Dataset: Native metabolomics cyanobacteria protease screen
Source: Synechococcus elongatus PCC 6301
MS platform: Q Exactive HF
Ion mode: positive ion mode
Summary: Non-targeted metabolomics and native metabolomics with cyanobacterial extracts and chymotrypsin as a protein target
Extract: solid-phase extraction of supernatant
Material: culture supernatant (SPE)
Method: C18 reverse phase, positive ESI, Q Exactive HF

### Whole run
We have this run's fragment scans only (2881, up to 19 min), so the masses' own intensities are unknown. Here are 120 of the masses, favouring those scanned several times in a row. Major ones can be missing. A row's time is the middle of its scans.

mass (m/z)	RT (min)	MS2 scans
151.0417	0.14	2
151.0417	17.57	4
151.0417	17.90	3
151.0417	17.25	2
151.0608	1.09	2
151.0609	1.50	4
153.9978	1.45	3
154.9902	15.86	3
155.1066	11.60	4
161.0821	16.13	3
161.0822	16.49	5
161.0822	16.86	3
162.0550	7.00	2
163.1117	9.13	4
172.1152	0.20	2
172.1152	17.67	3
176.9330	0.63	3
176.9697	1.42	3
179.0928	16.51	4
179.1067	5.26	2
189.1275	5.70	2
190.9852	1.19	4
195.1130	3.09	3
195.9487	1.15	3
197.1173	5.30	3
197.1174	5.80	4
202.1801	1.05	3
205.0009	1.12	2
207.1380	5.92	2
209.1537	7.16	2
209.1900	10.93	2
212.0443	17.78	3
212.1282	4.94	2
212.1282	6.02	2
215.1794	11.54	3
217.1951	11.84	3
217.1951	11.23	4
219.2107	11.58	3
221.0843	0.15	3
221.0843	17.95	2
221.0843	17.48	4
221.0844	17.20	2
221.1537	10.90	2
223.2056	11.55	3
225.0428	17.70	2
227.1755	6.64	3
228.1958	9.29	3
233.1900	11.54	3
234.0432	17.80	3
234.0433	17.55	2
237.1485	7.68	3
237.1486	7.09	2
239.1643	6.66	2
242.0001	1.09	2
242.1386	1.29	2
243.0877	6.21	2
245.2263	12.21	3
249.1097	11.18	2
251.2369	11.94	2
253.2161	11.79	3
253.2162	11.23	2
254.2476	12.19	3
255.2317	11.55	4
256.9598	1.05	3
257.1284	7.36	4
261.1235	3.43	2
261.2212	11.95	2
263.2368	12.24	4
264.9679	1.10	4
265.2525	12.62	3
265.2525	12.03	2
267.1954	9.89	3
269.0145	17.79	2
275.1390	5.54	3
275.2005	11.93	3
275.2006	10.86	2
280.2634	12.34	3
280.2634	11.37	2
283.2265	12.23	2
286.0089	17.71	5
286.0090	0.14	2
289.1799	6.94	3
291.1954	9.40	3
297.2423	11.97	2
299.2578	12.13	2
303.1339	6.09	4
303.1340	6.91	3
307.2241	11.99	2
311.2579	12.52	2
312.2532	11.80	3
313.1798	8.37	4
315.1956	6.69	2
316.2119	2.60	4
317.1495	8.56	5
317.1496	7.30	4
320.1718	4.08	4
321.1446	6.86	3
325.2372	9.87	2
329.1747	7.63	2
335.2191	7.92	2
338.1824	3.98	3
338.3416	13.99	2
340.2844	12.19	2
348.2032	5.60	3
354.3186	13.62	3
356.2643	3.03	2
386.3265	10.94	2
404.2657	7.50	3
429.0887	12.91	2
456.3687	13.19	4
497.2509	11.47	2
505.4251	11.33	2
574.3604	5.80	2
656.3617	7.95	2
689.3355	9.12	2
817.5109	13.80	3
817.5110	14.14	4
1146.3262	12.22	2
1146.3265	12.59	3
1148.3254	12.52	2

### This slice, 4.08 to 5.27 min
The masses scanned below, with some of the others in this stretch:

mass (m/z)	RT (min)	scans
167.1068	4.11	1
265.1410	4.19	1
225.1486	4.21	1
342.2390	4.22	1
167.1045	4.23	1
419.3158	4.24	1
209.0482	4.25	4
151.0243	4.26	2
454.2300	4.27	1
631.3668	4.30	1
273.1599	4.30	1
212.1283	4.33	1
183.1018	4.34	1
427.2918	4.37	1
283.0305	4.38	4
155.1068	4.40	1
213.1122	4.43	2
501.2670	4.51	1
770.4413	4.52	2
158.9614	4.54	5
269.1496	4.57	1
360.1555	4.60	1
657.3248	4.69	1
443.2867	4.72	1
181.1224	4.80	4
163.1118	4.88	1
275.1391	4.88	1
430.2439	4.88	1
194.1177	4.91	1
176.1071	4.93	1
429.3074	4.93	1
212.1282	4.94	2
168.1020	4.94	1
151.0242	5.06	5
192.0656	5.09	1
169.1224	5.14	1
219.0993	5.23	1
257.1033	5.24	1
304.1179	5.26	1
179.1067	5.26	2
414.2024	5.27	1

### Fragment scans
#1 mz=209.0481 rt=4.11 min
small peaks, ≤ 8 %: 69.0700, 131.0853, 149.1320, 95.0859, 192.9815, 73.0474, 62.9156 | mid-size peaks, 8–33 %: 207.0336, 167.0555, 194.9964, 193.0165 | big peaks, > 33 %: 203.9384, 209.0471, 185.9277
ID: Likely inorganic or metal-containing ion. A better scan would help confirm this. Estimated probability 0.78.

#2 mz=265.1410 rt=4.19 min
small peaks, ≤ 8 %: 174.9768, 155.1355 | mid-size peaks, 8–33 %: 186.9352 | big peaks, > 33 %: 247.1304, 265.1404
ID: Tentative composition C13H22NaO4+. Estimated probability 0.80.
Peak assignments: 247.1304 C13H20NaO3+ (loss of H2O); 265.1404 C13H22NaO4+ precursor

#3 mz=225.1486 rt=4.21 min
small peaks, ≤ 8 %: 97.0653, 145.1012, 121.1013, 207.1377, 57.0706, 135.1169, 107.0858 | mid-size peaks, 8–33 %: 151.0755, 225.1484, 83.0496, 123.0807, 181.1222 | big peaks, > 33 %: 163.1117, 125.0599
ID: The ion is C13H21O3+. Estimated probability 1.00.
Peak assignments: 83.0496 C5H7O+; 97.0653 C6H9O+; 121.1013 C9H13+; 123.0807 C8H11O+; 125.0599 C7H9O2+; 145.1012 C11H13+; 151.0755 C9H11O2+ (loss of C4H10O); 163.1117 C11H15O+ (loss of C2H6O2); 181.1222 C11H17O2+ (loss of C2H4O); 207.1377 C13H19O2+ (loss of H2O); 225.1484 C13H21O3+ precursor

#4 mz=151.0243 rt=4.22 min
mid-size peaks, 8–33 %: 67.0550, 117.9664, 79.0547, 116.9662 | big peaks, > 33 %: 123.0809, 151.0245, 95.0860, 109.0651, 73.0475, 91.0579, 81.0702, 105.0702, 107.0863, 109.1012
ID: Tentative composition C4H7O6+. May be an in-source fragment. Some main peaks are unassigned, so the spectrum may be mixed.

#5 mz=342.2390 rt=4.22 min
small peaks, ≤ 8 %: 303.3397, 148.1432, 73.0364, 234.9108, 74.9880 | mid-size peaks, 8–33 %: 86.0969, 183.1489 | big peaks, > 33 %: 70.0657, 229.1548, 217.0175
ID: Tentatively diprotin A, CCC(C)C(N)C(=O)N1CCCC1C(=O)NC(C(=O)O)C(C)CC or a related isomer (C17H31N3O4, [M+H]+). Estimated probability 0.59.
Peak assignments: 70.0657 C4H8N+; 86.0969 C5H12N+; 183.1489 C10H19N2O+; 229.1548 C11H21N2O3+

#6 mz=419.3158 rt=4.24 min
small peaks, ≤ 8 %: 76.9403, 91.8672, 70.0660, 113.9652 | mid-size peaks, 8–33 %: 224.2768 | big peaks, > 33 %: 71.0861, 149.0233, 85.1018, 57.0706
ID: Candidate ion formulas, none certain: C26H43O4+ 0.83. Top candidate: [M+H]+ of C26H42O4. Under C26H43O4+: peaks explained: 149.0233 C8H5O3+, 85.1018 C6H13+, 71.0861 C5H11+, 57.0706 C4H9+. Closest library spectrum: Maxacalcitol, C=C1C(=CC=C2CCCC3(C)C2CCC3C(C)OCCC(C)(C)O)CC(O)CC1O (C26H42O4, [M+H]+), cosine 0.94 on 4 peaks; too weak to name it.

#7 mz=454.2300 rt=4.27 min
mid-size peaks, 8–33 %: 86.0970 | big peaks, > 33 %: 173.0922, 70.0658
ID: Tentative composition C20H32N5O7+. Estimated probability 0.56.
Peak assignments: 70.0658 C4H8N+; 86.0970 C5H12N+; 173.0922 C7H13N2O3+

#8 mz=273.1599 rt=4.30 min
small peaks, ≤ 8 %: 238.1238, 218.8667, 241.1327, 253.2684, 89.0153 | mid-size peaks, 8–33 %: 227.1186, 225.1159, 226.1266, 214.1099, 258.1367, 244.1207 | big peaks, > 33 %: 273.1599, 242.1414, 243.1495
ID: C16H21N2O2+; most likely C16H20N2O2 as [M+H]+. No structure assigned. Estimated probability 0.93.
Peak assignments: 214.1099 C13H14N2O+•; 225.1159 C15H15NO+•; 227.1186 C14H15N2O+ (loss of C2H6O); 238.1238 C16H16NO+ (loss of H2O + NH3); 242.1414 C15H18N2O+•; 243.1495 C15H19N2O+ (loss of CH2O); 273.1599 C16H21N2O2+ precursor

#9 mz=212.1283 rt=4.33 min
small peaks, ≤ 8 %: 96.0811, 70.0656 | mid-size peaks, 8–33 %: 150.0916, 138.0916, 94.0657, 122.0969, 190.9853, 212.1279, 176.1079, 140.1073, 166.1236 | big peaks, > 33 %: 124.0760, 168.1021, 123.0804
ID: The ion is C11H18NO3+. Estimated probability 0.98.
Peak assignments: 70.0656 C4H8N+; 94.0657 C6H8N+; 96.0811 C6H10N+; 122.0969 C8H12N+ (loss of C3H6O3); 123.0804 C8H11O+ (loss of C3H7NO2); 124.0760 C7H10NO+ (loss of C4H8O2); 138.0916 C8H12NO+ (loss of C3H6O2); 140.1073 C8H14NO+ (loss of C3H4O2); 150.0916 C9H12NO+ (loss of C2H6O2); 166.1236 C10H16NO+ (loss of CH2O2); 168.1021 C9H14NO2+ (loss of C2H4O); 176.1079 C11H14NO+ (loss of 2 H2O); 212.1279 C11H18NO3+ precursor

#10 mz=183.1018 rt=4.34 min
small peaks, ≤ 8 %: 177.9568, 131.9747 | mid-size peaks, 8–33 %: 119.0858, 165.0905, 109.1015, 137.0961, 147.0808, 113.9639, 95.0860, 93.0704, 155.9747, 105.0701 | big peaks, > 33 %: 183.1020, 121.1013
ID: C10H15O3+; most likely C10H14O3 as [M+H]+. No structure assigned. Estimated probability 0.88.
Peak assignments: 93.0704 C7H9+ (loss of C3H6O3); 95.0860 C7H11+ (loss of C3H4O3); 105.0701 C8H9+ (loss of C2H6O3); 109.1015 C8H13+ (loss of C2H2O3); 119.0858 C9H11+ (loss of CH2O2 + H2O); 121.1013 C9H13+ (loss of CH2O3); 137.0961 C9H13O+ (loss of CH2O2); 147.0808 C10H11O+ (loss of 2 H2O); 165.0905 C10H13O2+ (loss of H2O); 183.1020 C10H15O3+ precursor

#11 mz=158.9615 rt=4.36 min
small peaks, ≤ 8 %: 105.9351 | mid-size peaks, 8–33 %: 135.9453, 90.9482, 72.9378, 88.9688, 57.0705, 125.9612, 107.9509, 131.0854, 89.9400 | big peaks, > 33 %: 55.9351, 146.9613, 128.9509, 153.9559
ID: Likely salt cluster ion. Estimated probability 0.80.

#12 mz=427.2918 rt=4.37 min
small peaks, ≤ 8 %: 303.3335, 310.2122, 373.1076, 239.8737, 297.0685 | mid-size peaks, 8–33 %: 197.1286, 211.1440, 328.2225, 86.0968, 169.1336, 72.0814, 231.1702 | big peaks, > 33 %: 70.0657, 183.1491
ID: C21H39N4O5+; most likely C21H38N4O5 as [M+H]+. No structure assigned. Estimated probability 0.98.
Peak assignments: 70.0657 C4H8N+; 72.0814 C4H10N+; 86.0968 C5H12N+; 169.1336 C9H17N2O+; 183.1491 C10H19N2O+; 197.1286 C10H17N2O2+; 211.1440 C11H19N2O2+; 231.1702 C11H23N2O3+

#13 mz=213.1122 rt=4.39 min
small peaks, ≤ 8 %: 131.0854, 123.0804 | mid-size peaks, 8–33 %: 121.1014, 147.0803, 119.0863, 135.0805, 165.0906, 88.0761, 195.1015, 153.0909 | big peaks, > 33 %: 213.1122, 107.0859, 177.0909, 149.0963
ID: C11H17O4+; most likely C11H16O4 as [M+H]+. No structure assigned. Estimated probability 0.90.
Peak assignments: 107.0859 C8H11+; 119.0863 C9H11+ (loss of C2H6O4); 121.1014 C9H13+ (loss of C2H4O4); 123.0804 C8H11O+ (loss of C3H6O3); 131.0854 C10H11+; 135.0805 C9H11O+ (loss of C2H6O3); 147.0803 C10H11O+; 149.0963 C10H13O+ (loss of CH2O2 + H2O); 153.0909 C9H13O2+ (loss of C2H4O2); 165.0906 C10H13O2+ (loss of CH4O2); 177.0909 C11H13O2+ (loss of 2 H2O); 195.1015 C11H15O3+ (loss of H2O); 213.1122 C11H17O4+ precursor

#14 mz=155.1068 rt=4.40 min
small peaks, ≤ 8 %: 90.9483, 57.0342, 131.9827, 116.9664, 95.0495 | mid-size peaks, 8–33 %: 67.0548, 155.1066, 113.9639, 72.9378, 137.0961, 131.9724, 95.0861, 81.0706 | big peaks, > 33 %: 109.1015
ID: C9H15O2+; most likely C9H14O2 as [M+H]+. No structure assigned. Estimated probability 0.93.
Peak assignments: 57.0342 C3H5O+ (loss of C6H10O); 67.0548 C5H7+ (loss of C4H8O2); 81.0706 C6H9+ (loss of C3H6O2); 95.0495 C6H7O+ (loss of C3H8O); 95.0861 C7H11+ (loss of C2H4O2); 109.1015 C8H13+ (loss of CH2O2); 137.0961 C9H13O+ (loss of H2O); 155.1066 C9H15O2+ precursor

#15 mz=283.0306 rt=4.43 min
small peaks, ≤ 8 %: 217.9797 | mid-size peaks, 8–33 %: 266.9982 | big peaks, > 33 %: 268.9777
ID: Likely inorganic or metal-containing ion. Estimated probability 0.80.

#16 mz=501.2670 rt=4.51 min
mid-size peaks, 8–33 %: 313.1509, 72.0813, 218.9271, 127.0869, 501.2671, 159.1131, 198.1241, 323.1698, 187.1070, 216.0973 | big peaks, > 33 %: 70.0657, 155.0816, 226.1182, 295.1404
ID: Tentative composition C21H37N6O8+. Estimated probability 0.51.
Chance of each structure for C21H36N6O8 [M+H]+: CC(NC(=O)C(NC(=O)CNC(=O)CNC(=O)C1CCCN1)C(C)O)C(=O)NC(C(=O)O)C(C)C (in silico) (8%); CCC(C)C(NC(=O)C1CCCN1C(=O)CN)C(=O)NCC(=O)NC(CO)C(=O)NC(C)C(=O)O (3%); something else (89%)
Peak assignments: 70.0657 C4H8N+; 72.0813 C4H10N+; 127.0869 C6H11N2O+; 155.0816 C7H11N2O2+; 159.1131 C7H15N2O2+; 198.1241 C9H16N3O2+; 226.1182 C8H14N6O2+•; 313.1509 C13H21N4O5+; 501.2671 C21H37N6O8+ precursor

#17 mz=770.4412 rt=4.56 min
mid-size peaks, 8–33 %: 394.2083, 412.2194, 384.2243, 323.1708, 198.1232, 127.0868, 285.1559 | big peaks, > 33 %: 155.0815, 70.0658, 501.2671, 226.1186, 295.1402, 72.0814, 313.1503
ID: Small ions: 155.0815 C7H11N2O2+, 127.0868 C6H11N2O+, 72.0814 C4H10N+, 70.0658 C4H8N+.

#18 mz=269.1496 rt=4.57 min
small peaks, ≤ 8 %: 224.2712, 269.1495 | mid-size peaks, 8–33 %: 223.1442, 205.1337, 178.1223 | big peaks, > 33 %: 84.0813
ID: C13H21N2O4+; most likely C13H20N2O4 as [M+H]+. No structure assigned. Estimated probability 0.92. Likely class: Carboxylic acids and derivatives.
Chance of each structure for C13H20N2O4 [M+H]+: C#CC1CCOC1C(=O)NCCCCC(N)C(=O)O (10%); something else (90%)
Peak assignments: 84.0813 C5H10N+; 178.1223 C11H16NO+ (loss of C2H5NO3); 205.1337 C12H17N2O+ (loss of CH2O2 + H2O); 223.1442 C12H19N2O2+ (loss of CH2O2); 269.1495 C13H21N2O4+ precursor

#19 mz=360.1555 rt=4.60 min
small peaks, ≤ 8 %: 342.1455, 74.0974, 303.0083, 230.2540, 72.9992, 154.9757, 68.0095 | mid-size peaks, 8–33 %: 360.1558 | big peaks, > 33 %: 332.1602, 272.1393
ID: C18H22N3O5+; most likely C18H21N3O5 as [M+H]+. No structure assigned.

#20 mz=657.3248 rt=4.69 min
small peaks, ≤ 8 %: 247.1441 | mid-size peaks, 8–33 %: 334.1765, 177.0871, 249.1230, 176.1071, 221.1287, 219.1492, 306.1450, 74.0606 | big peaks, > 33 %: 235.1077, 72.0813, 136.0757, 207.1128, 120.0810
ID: Small ions: 136.0757 C8H10NO+, 120.0810 C8H10N+, 74.0606 C3H8NO+, 72.0813 C4H10N+.

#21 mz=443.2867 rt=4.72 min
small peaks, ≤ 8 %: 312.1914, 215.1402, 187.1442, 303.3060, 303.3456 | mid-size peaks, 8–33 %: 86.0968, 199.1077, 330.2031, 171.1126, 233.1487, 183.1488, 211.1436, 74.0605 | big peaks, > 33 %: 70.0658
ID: C21H39N4O6+; most likely C21H38N4O6 as [M+H]+. No structure assigned. Estimated probability 0.99. Likely class: Polypeptides.
Peak assignments: 70.0658 C4H8N+; 74.0605 C3H8NO+; 86.0968 C5H12N+; 171.1126 C8H15N2O2+; 183.1488 C10H19N2O+; 187.1442 C9H19N2O2+; 199.1077 C9H15N2O3+; 215.1402 C10H19N2O3+; 330.2031 C15H28N3O5+

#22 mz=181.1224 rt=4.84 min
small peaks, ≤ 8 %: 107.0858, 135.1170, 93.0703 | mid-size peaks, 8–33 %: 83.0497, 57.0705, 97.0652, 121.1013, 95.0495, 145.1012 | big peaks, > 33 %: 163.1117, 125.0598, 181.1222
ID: C11H17O2+; most likely C11H16O2 as [M+H]+. No structure assigned. Estimated probability 0.95.
Chance of each structure for C11H16O2 [M+H]+: 3-methyl-1-(7-oxabicyclo[2.2.1]heptan-2-yl)but-2-en-1-one, CC(C)=CC(=O)C1CC2CCC1O2 (10%); 2,2-dimethyl-5,6,7,8-tetrahydro-3H-chromen-4-one, CC1(C)CC(=O)C2=C(CCCC2)O1 (6%); CC(C)=CC(=O)CC1CCCC1=O (in silico) (3%); something else (81%)
Peak assignments: 57.0705 C4H9+; 83.0497 C5H7O+ (loss of C6H10O); 95.0495 C6H7O+ (loss of C5H10O); 97.0652 C6H9O+ (loss of C5H8O); 107.0858 C8H11+ (loss of C3H6O2); 121.1013 C9H13+ (loss of C2H4O2); 125.0598 C7H9O2+ (loss of C4H8); 135.1170 C10H15+ (loss of CH2O2); 145.1012 C11H13+ (loss of 2 H2O); 163.1117 C11H15O+ (loss of H2O); 181.1222 C11H17O2+ precursor

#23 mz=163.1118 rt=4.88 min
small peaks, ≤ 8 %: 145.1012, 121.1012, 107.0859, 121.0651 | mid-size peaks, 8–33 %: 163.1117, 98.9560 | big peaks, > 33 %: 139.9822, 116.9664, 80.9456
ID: Tentative composition C11H15O+. Some main peaks are unassigned, so the spectrum may be mixed.

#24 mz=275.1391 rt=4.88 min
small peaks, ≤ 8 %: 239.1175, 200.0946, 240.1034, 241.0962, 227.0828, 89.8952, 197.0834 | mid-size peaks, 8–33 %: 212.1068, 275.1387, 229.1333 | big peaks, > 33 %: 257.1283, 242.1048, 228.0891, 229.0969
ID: C15H19N2O3+; most likely C15H18N2O3 as [M+H]+. No structure assigned. Estimated probability 0.94.
Peak assignments: 212.1068 C14H14NO+ (loss of CH5NO2); 227.0828 C13H11N2O2+; 228.0891 C13H12N2O2+•; 229.0969 C13H13N2O2+ (loss of C2H6O); 229.1333 C14H17N2O+ (loss of CH2O2); 240.1034 C15H14NO2+ (loss of H2O + NH3); 242.1048 C14H14N2O2+•; 257.1283 C15H17N2O2+ (loss of H2O); 275.1387 C15H19N2O3+ precursor

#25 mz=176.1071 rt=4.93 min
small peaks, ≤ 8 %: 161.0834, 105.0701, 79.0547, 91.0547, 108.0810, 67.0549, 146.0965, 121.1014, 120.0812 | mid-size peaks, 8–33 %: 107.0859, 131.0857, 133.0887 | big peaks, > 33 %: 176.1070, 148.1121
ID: The ion is C11H14NO+. Estimated probability 0.99.
Peak assignments: 67.0549 C5H7+; 79.0547 C6H7+ (loss of C5H7NO); 91.0547 C7H7+ (loss of C4H7NO); 105.0701 C8H9+ (loss of C3H5NO); 107.0859 C8H11+ (loss of C3H3NO); 108.0810 C7H10N+ (loss of C4H4O); 121.1014 C9H13+ (loss of C2HNO); 131.0857 C10H11+ (loss of CH3NO); 146.0965 C10H12N+ (loss of CH2O); 148.1121 C10H14N+ (loss of CO); 176.1070 C11H14NO+ precursor

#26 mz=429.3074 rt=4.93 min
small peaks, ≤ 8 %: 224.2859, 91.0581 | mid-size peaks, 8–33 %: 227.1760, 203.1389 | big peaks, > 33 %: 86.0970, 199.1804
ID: C21H41N4O5+; most likely C21H40N4O5 as [M+H]+. No structure assigned. Estimated probability 0.97. Likely class: Polypeptides.
Peak assignments: 86.0970 C5H12N+; 199.1804 C11H23N2O+; 203.1389 C9H19N2O3+; 227.1760 C12H23N2O2+

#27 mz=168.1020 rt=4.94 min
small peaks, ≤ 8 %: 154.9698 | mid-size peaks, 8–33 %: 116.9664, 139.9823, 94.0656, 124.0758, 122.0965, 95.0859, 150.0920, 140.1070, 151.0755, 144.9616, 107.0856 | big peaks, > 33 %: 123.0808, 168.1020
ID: The ion is C9H14NO2+. Estimated probability 0.99.
Peak assignments: 94.0656 C6H8N+ (loss of C3H6O2); 95.0859 C7H11+ (loss of C2H3NO2); 107.0856 C8H11+ (loss of CH3NO2); 122.0965 C8H12N+ (loss of CH2O2); 123.0808 C8H11O+ (loss of CH3NO); 124.0758 C7H10NO+ (loss of C2H4O); 140.1070 C8H14NO+ (loss of CO); 150.0920 C9H12NO+ (loss of H2O); 151.0755 C9H11O2+ (loss of NH3); 168.1020 C9H14NO2+ precursor

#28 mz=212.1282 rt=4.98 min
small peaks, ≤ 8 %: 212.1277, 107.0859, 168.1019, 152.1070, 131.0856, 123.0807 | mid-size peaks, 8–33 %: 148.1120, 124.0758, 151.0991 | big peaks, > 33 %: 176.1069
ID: C11H18NO3+; most likely C11H17NO3 as [M+H]+. No structure assigned. Estimated probability 0.97.
Peak assignments: 107.0859 C8H11+; 124.0758 C7H10NO+ (loss of C4H8O2); 148.1120 C10H14N+ (loss of CH2O2 + H2O); 152.1070 C9H14NO+ (loss of C2H4O2); 168.1019 C9H14NO2+ (loss of C2H4O); 176.1069 C11H14NO+ (loss of 2 H2O); 212.1277 C11H18NO3+ precursor

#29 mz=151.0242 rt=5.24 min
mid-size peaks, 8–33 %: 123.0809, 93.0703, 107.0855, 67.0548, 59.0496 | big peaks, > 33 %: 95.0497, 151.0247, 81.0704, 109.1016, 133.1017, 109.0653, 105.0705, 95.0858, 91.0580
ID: Tentative composition C4H7O6+. May be an in-source fragment. Some main peaks are unassigned, so the spectrum may be mixed.

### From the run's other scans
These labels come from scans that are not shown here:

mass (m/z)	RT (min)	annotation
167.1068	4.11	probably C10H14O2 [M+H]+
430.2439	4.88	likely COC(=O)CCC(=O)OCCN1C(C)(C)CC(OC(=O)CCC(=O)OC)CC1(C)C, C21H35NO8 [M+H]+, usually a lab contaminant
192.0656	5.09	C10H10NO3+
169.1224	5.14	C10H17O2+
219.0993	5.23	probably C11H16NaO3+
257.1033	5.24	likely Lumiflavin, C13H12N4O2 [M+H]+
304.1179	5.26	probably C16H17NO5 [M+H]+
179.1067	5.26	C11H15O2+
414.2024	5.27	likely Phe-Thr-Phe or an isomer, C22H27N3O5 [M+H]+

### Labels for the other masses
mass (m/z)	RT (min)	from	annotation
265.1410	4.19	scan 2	tentatively C13H22NaO4+
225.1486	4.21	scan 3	C13H21O3+
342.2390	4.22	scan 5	tentatively diprotin A or an isomer, C17H31N3O4 [M+H]+
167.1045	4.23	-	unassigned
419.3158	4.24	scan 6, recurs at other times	unassigned (perhaps background, or a peak's tail)
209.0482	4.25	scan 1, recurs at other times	probably an inorganic or metal-containing ion (perhaps background, or a peak's tail)
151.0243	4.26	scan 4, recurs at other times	tentatively C4H7O6+ (the spectrum may be mixed) (perhaps background, or a peak's tail)
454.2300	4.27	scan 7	tentatively C20H32N5O7+
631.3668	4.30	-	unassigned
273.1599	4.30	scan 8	probably C16H20N2O2 [M+H]+
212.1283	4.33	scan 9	C11H18NO3+
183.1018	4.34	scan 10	probably C10H14O3 [M+H]+
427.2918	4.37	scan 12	probably C21H38N4O5 [M+H]+
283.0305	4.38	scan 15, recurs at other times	probably an inorganic or metal-containing ion (perhaps background, or a peak's tail)
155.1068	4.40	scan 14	probably C9H14O2 [M+H]+
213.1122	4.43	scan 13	probably C11H16O4 [M+H]+
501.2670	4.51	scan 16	tentatively C21H37N6O8+
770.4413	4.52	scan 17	unassigned
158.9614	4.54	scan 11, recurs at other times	probably a salt cluster ion (perhaps background, or a peak's tail)
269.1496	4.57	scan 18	probably C13H20N2O4 [M+H]+
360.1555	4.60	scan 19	probably C18H21N3O5 [M+H]+
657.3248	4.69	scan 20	unassigned
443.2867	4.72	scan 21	probably C21H38N4O6 [M+H]+
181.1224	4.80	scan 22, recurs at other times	probably C11H16O2 [M+H]+ (perhaps background, or a peak's tail)
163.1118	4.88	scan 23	tentatively C11H15O+ (the spectrum may be mixed)
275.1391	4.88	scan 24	probably C15H18N2O3 [M+H]+
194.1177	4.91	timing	probably [M+H-H2O]+ of the molecule that gives 212.1282 (C11H17NO3)
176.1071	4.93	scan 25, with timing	probably [M+H-2H2O]+ of the molecule that gives 212.1282 (C11H17NO3)
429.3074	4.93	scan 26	probably C21H40N4O5 [M+H]+
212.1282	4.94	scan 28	probably C11H17NO3 [M+H]+
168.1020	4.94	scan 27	C9H14NO2+
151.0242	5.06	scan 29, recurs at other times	tentatively C4H7O6+ (the spectrum may be mixed) (perhaps background, or a peak's tail)

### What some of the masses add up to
- At 4.94 min, 3 masses probably come from one molecule, C11H17NO3: 212.1282 [M+H]+, 194.1177 [M+H-H2O]+ and 176.1071 [M+H-2H2O]+.